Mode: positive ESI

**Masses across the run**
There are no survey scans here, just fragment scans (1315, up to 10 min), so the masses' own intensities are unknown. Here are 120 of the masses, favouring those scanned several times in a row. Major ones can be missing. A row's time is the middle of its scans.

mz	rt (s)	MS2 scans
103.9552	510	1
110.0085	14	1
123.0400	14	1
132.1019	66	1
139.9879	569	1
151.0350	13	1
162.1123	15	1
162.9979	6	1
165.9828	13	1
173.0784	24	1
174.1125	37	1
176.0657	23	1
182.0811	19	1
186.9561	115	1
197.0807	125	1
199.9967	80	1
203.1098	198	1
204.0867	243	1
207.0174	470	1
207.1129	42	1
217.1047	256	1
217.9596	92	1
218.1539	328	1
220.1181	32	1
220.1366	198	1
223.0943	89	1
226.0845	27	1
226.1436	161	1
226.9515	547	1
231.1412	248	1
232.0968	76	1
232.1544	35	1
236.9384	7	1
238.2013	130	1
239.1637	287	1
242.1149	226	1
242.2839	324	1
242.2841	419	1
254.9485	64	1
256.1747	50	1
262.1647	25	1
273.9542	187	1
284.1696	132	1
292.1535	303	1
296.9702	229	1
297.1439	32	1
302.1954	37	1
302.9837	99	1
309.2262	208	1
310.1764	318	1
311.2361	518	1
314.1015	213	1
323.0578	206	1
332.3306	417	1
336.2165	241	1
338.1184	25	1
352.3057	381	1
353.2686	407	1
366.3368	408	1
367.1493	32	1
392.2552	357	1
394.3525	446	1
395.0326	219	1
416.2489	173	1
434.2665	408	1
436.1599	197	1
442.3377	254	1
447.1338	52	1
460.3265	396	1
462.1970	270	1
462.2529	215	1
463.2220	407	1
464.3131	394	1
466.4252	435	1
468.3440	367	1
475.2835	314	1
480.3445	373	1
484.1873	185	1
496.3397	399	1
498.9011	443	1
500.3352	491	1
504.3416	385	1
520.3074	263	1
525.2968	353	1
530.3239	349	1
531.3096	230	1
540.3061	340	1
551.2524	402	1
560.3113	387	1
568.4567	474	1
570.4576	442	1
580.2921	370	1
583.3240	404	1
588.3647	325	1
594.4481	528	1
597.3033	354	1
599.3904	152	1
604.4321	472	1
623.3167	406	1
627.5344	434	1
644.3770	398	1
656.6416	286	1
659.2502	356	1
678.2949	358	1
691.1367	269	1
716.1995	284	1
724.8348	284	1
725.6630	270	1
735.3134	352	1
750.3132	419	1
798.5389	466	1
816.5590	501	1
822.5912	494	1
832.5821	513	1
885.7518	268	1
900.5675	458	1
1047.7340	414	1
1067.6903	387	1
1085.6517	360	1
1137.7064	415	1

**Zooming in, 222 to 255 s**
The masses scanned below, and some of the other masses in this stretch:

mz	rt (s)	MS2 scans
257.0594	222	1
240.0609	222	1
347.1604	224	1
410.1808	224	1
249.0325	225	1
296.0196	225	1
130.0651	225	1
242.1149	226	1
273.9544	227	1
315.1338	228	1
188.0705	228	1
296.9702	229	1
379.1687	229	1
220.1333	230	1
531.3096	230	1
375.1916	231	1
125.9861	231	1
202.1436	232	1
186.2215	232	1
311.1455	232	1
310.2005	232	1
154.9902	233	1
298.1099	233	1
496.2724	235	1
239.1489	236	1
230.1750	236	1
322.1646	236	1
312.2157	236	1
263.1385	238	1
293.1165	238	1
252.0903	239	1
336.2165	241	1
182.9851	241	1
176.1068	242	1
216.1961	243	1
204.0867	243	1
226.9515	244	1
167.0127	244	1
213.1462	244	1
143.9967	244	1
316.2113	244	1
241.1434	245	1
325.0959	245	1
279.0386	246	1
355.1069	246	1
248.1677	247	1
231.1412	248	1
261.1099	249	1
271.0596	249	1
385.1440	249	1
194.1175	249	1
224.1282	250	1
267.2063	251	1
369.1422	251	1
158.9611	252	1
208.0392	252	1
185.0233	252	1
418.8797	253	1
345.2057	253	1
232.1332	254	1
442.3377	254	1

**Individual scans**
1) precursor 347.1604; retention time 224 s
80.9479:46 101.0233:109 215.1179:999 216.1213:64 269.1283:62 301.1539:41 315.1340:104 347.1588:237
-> Likely formula C18H22N2O5 ([M+H]+, ion C18H23N2O5+). Estimated probability 0.90.
Assigned peaks:
  347.1588 C18H23N2O5+ (precursor)
  315.1340 C17H19N2O4+ (CH4O lost)
  301.1539 C17H21N2O3+ (CH2O2 lost)
  269.1283 C16H17N2O2+ (C2H6O3 lost)
  215.1179 C13H15N2O+
  101.0233 C4H5O3+

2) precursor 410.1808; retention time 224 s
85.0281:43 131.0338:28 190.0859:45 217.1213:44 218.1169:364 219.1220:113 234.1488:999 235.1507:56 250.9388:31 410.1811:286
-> Likely formula C20H27NO8 ([M+H]+, ion C20H28NO8+). Estimated probability 0.73.
Assigned peaks:
  410.1811 C20H28NO8+ (precursor)
  234.1488 C14H20NO2+
  218.1169 C13H16NO2+
  217.1213 C14H17O2+
  190.0859 C11H12NO2+
  85.0281 C4H5O2+

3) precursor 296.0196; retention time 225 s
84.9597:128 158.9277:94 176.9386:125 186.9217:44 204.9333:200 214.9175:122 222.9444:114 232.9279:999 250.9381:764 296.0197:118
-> Likely inorganic or metal-containing ion. Estimated probability 0.80.

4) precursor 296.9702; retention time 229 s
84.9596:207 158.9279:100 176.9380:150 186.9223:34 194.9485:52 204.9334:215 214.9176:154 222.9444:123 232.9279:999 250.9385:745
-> Likely inorganic or metal-containing ion. Estimated probability 0.80.

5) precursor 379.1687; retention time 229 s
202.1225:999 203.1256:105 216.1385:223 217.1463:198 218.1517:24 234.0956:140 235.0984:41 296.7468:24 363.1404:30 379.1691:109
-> Tentative composition C19H27N2O4S+. A better scan would help confirm this. Estimated probability 0.87.
Assigned peaks:
  379.1691 C19H27N2O4S+ (precursor)
  234.0956 C13H16NOS+
  217.1463 C14H19NO+•
  216.1385 C14H18NO+
  202.1225 C13H16NO+
Candidates for C19H28N2O5S [M+H-H2O]+, with the chance of each:
  0.11 CC(C)(CO)C(O)C(=O)NCCC(=O)NCCSC(=O)Cc1ccccc1 (in silico)
  0.89 other

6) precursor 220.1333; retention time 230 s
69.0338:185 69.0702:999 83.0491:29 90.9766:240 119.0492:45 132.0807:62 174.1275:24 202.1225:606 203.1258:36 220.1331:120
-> Likely formula C13H17NO2 ([M+H]+, ion C13H18NO2+). Estimated probability 0.90.
Assigned peaks:
  220.1331 C13H18NO2+ (precursor)
  202.1225 C13H16NO+ (H2O lost)
  132.0807 C9H10N+ (C4H8O2 lost)
  119.0492 C8H7O+
  69.0702 C5H9+
  69.0338 C4H5O+

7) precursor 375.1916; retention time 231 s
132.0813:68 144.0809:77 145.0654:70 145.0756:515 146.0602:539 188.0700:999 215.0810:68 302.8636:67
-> Tentative composition C20H27N2O5+. Estimated probability 0.65.
Assigned peaks:
  215.0810 C12H11N2O2+
  188.0700 C11H10NO2+
  146.0602 C9H8NO+
  145.0756 C9H9N2+
  145.0654 C10H9O+
  144.0809 C10H10N+
  132.0813 C9H10N+
Candidates for C20H26N2O5 [M+H]+, with the chance of each:
  0.14 O=C(O)CCCCCCCC(=O)NC(Cc1c[nH]c2ccccc12)C(=O)O (in silico)
  0.86 other

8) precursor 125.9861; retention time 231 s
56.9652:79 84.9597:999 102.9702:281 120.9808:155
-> Reads as calcium adduct ion (CaC3H4NO2+). Estimated probability 0.65.

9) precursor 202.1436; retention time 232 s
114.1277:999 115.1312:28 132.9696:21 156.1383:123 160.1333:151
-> Likely N-Acetylaminooctanoic acid, CCCCCCC(NC(C)=O)C(=O)O (C10H19NO3, [M+H]+). Estimated probability 0.73.
Assigned peaks:
  160.1333 C8H18NO2+ (C2H2O lost)
  156.1383 C9H18NO+ (CH2O2 lost)
  114.1277 C7H16N+ (C3H4O3 lost)
Candidates for C10H19NO3 [M+H]+, with the chance of each:
  0.73 N-Acetylaminooctanoic acid, CCCCCCC(NC(C)=O)C(=O)O
  0.27 other

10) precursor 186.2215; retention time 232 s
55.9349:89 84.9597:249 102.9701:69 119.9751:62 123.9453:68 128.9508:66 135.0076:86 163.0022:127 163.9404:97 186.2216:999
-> Tentative composition C12H28N+. This spectrum alone may not be enough to confirm it.

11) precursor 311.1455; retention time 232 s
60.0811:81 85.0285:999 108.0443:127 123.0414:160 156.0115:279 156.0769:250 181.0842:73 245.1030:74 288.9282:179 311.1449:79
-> Tentative composition C14H24NaO6+. This spectrum alone may not be enough to confirm it. Estimated probability 0.68.
Assigned peaks:
  311.1449 C14H24NaO6+ (precursor)
  181.0842 C8H14NaO3+
  123.0414 C5H8NaO2+
  85.0285 C4H5O2+

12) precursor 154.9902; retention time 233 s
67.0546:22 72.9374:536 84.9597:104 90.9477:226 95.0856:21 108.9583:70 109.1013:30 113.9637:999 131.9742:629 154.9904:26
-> Likely inorganic or metal-containing ion. Estimated probability 0.80.

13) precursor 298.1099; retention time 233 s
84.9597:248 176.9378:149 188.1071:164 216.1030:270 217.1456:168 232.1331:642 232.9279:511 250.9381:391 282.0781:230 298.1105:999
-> Reads as calcium adduct ion (CaC8H24N3O4S+). Estimated probability 0.52.

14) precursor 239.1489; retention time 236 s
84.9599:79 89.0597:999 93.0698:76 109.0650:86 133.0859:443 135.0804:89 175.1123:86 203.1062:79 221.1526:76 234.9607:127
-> [M+H]+ of C10H22O6; best candidate, uncertain: pentaethylene glycol, OCCOCCOCCOCCOCCO. Estimated probability 0.56.
Assigned peaks:
  135.0804 C9H11O+
  133.0859 C6H13O3+
  109.0650 C7H9O+
  93.0698 C7H9+
  89.0597 C4H9O2+
Candidates for C10H22O6 [M+H]+, with the chance of each:
  0.56 pentaethylene glycol, OCCOCCOCCOCCOCCO
  0.44 other

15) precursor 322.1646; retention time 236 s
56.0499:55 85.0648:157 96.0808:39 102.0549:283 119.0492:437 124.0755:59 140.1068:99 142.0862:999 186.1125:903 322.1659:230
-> Ion formula C17H24NO5+; adduct and structure open. Estimated probability 0.98.
Assigned peaks:
  322.1659 C17H24NO5+ (precursor)
  186.1125 C9H16NO3+
  142.0862 C7H12NO2+
  140.1068 C8H14NO+
  124.0755 C7H10NO+
  119.0492 C8H7O+
  102.0549 C4H8NO2+
  85.0648 C5H9O+
  56.0499 C3H6N+

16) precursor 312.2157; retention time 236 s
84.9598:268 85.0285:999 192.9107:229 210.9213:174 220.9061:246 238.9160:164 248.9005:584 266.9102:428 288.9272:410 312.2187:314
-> Low-mass fragments fit 85.0285 C4H5O2+.

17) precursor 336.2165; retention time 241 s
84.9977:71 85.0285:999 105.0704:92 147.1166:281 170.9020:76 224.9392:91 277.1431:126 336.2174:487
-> Ion formula C19H30NO4+; adduct and structure open. Estimated probability 1.00.
Assigned peaks:
  336.2174 C19H30NO4+ (precursor)
  277.1431 C16H21O4+ (C3H9N lost)
  147.1166 C11H15+
  105.0704 C8H9+
  85.0285 C4H5O2+

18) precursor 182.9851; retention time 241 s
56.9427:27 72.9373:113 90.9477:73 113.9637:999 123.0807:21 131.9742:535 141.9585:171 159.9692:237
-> Likely inorganic or metal-containing ion. Estimated probability 0.80.

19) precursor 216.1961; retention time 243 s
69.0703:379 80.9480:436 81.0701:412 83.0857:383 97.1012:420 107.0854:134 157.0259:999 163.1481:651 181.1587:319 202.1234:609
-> Ion formula C12H26NO2+; adduct and structure open. A better scan would help confirm this. Estimated probability 0.95.
Assigned peaks:
  181.1587 C12H21O+ (H2O + NH3 lost)
  163.1481 C12H19+ (2 H2O + NH3 lost)
  107.0854 C8H11+
  97.1012 C7H13+
  83.0857 C6H11+
  81.0701 C6H9+
  69.0703 C5H9+

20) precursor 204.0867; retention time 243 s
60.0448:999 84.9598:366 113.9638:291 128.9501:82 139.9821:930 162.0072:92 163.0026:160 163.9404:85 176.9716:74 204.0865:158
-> Tentative composition C8H14NO5+. This spectrum alone may not be enough to confirm it. Some main peaks are unassigned, so the spectrum may be mixed.

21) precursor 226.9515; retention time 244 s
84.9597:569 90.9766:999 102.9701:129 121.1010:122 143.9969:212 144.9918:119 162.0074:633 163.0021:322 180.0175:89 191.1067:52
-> Likely salt cluster ion. Estimated probability 0.94.

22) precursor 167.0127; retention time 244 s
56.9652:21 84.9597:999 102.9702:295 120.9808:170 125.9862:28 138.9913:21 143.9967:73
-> Likely inorganic or metal-containing ion. Estimated probability 0.80.

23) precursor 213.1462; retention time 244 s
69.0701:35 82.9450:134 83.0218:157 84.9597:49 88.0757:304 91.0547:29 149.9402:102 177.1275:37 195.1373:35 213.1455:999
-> Ion formula C10H22NaO3+; adduct and structure open. Another ion of the same compound would help confirm this.

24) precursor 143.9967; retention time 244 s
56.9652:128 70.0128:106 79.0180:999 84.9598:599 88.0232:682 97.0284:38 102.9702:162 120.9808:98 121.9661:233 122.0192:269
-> Likely inorganic or metal-containing ion. A better scan would help confirm this. Estimated probability 0.78.

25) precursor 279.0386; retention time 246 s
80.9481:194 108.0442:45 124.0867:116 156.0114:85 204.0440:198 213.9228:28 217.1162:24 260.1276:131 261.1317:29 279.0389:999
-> Low-mass fragments fit 124.0867 C6H10N3+, 108.0442 C6H6NO+.

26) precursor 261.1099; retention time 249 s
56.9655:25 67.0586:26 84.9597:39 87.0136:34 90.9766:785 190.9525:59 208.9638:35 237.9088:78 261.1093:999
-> Likely inorganic or metal-containing ion. Estimated probability 0.80.

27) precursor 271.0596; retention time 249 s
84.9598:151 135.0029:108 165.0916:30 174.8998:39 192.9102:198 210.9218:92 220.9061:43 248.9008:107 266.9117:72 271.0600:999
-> Tentative composition C15H11O5+. This spectrum alone may not be enough to confirm it.

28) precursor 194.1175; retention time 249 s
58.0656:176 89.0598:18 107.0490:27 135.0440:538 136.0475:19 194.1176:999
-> [M]+ of C11H16NO2; best candidate, uncertain: (4-carboxyphenyl)methyl-trimethylazanium, C[N+](C)(C)Cc1ccc(C(=O)O)cc1. Estimated probability 0.58.
Assigned peaks:
  194.1176 C11H16NO2+ (precursor)
  135.0440 C8H7O2+ (C3H9N lost)
  107.0490 C7H7O+ (C4H9NO lost)
  58.0656 C3H8N+
Candidates for C11H16NO2 [M]+, with the chance of each:
  0.58 (4-carboxyphenyl)methyl-trimethylazanium, C[N+](C)(C)Cc1ccc(C(=O)O)cc1
  0.06 (3-carboxyphenyl)methyl-trimethylazanium, C[N+](C)(C)Cc1cccc(C(=O)O)c1
  0.36 other

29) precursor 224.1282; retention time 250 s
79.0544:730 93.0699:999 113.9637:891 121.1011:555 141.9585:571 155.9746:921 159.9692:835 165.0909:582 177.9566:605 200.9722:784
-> Ion formula C12H18NO3+; adduct and structure open. A better scan would help confirm this. Some main peaks are unassigned, so the spectrum may be mixed.

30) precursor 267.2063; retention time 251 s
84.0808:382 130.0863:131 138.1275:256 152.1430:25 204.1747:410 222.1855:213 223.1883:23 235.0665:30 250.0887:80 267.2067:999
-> [M+H]+ of C15H26N2O2; best candidate, uncertain: 2-amino-6-(2-pentylpyrrol-1-yl)hexanoic acid, CCCCCc1cccn1CCCCC(N)C(=O)O. Estimated probability 0.64. Likely class: Carboxylic acids and derivatives.
Assigned peaks:
  267.2067 C15H27N2O2+ (precursor)
  222.1855 C14H24NO+ (CH3NO lost)
  204.1747 C14H22N+ (CH5NO2 lost)
  152.1430 C10H18N+
  138.1275 C9H16N+
  130.0863 C6H12NO2+
  84.0808 C5H10N+
Candidates for C15H26N2O2 [M+H]+, with the chance of each:
  0.64 2-amino-6-(2-pentylpyrrol-1-yl)hexanoic acid, CCCCCc1cccn1CCCCC(N)C(=O)O
  0.03 CCCC=CCC=CC=NCCCCC(N)C(=O)O (in silico)
  0.33 other

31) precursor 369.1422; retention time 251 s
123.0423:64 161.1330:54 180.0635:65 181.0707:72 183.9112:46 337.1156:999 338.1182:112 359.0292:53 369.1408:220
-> Likely formula C18H22N2O5 ([M+Na]+, ion C18H22N2NaO5+). Another ion of the same compound would help confirm this. Estimated probability 0.87.
Assigned peaks:
  369.1408 C18H22N2NaO5+ (precursor)
  337.1156 C17H18N2NaO4+ (CH4O lost)
  180.0635 C7H11NNaO3+
  161.1330 C12H17+
  123.0423 C5H8NaO2+

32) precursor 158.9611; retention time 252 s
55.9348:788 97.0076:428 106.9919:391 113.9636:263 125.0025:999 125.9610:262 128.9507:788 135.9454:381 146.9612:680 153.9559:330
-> Likely inorganic or metal-containing ion. Estimated probability 0.80.

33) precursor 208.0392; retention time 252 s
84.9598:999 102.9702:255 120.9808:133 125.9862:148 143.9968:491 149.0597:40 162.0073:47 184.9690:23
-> Reads as calcium adduct ion (CaC7H10N3O2+). Estimated probability 0.80.

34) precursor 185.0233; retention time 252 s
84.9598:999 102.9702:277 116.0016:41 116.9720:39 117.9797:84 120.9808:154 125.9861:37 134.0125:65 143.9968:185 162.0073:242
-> Reads as calcium adduct ion (CaC5H9N2O3+). Estimated probability 0.93.

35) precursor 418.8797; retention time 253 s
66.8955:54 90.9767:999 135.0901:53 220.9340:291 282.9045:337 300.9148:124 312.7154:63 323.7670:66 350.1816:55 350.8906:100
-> Likely inorganic or metal-containing ion. Estimated probability 0.80.

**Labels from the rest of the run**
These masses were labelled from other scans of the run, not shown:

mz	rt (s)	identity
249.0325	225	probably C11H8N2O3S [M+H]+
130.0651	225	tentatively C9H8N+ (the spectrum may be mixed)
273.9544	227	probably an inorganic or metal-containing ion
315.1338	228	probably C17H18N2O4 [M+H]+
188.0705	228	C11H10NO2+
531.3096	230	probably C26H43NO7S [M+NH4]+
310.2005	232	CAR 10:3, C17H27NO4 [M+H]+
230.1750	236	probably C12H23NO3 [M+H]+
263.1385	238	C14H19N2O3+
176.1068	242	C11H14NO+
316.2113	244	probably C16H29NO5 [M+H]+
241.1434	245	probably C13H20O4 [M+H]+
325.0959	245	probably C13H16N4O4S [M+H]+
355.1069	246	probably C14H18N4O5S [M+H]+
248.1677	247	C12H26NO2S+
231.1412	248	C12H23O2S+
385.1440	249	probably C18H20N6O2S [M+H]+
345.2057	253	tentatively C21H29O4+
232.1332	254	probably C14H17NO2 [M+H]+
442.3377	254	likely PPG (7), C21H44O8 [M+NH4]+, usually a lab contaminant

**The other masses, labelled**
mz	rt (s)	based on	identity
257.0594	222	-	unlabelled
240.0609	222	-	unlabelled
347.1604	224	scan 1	probably C18H22N2O5 [M+H]+
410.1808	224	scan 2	probably C20H27NO8 [M+H]+
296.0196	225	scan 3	probably an inorganic or metal-containing ion
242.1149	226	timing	probably [M+Na]+ of the molecule that gives 220.1333 (C13H17NO2)
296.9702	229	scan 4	probably an inorganic or metal-containing ion
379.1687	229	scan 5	tentatively C19H27N2O4S+
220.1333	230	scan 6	probably C13H17NO2 [M+H]+
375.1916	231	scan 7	tentatively C20H27N2O5+
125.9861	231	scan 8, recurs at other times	probably a calcium adduct ion (perhaps background, or a peak's tail)
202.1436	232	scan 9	likely N-Acetylaminooctanoic acid, C10H19NO3 [M+H]+
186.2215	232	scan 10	tentatively C12H28N+
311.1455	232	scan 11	tentatively C14H24NaO6+
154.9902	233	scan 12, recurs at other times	probably an inorganic or metal-containing ion (perhaps background, or a peak's tail)
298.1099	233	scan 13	probably a calcium adduct ion
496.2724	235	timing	probably [M+H-H2O]+ of the molecule that gives 531.3096 (C26H43NO7S)
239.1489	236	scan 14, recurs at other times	tentatively pentaethylene glycol, C10H22O6 [M+H]+, usually a lab contaminant (perhaps background, or a peak's tail)
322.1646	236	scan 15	C17H24NO5+
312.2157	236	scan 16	unlabelled
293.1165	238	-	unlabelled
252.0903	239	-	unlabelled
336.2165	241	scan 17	C19H30NO4+
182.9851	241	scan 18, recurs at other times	probably an inorganic or metal-containing ion (perhaps background, or a peak's tail)
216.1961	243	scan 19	probably C12H26NO2+
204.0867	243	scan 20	tentatively C8H14NO5+ (the spectrum may be mixed)
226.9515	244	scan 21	probably a salt cluster ion
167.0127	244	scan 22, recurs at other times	probably an inorganic or metal-containing ion (perhaps background, or a peak's tail)
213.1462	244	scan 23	probably C10H22NaO3+
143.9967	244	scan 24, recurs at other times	probably an inorganic or metal-containing ion (perhaps background, or a peak's tail)
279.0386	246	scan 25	unlabelled
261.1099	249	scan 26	probably an inorganic or metal-containing ion
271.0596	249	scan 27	tentatively C15H11O5+
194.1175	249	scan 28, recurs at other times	tentatively (4-carboxyphenyl)methyl-trimethylazanium, C11H16NO2 [M]+, usually a lab contaminant (perhaps background, or a peak's tail)
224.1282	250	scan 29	probably C12H18NO3+ (the spectrum may be mixed)
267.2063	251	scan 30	tentatively 2-amino-6-(2-pentylpyrrol-1-yl)hexanoic acid, C15H26N2O2 [M+H]+
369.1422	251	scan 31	probably C18H22N2O5 [M+Na]+
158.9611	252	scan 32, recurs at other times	probably an inorganic or metal-containing ion (perhaps background, or a peak's tail)
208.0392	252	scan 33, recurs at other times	probably a calcium adduct ion (perhaps background, or a peak's tail)
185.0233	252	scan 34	probably a calcium adduct ion
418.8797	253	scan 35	probably an inorganic or metal-containing ion

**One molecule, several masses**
- At 230 s, 2 masses probably come from one molecule, C13H17NO2: 220.1333 [M+H]+ and 242.1149 [M+Na]+.
- At 230 s, 2 masses probably come from one molecule, C26H43NO7S: 531.3096 [M+NH4]+ and 496.2724 [M+H-H2O]+.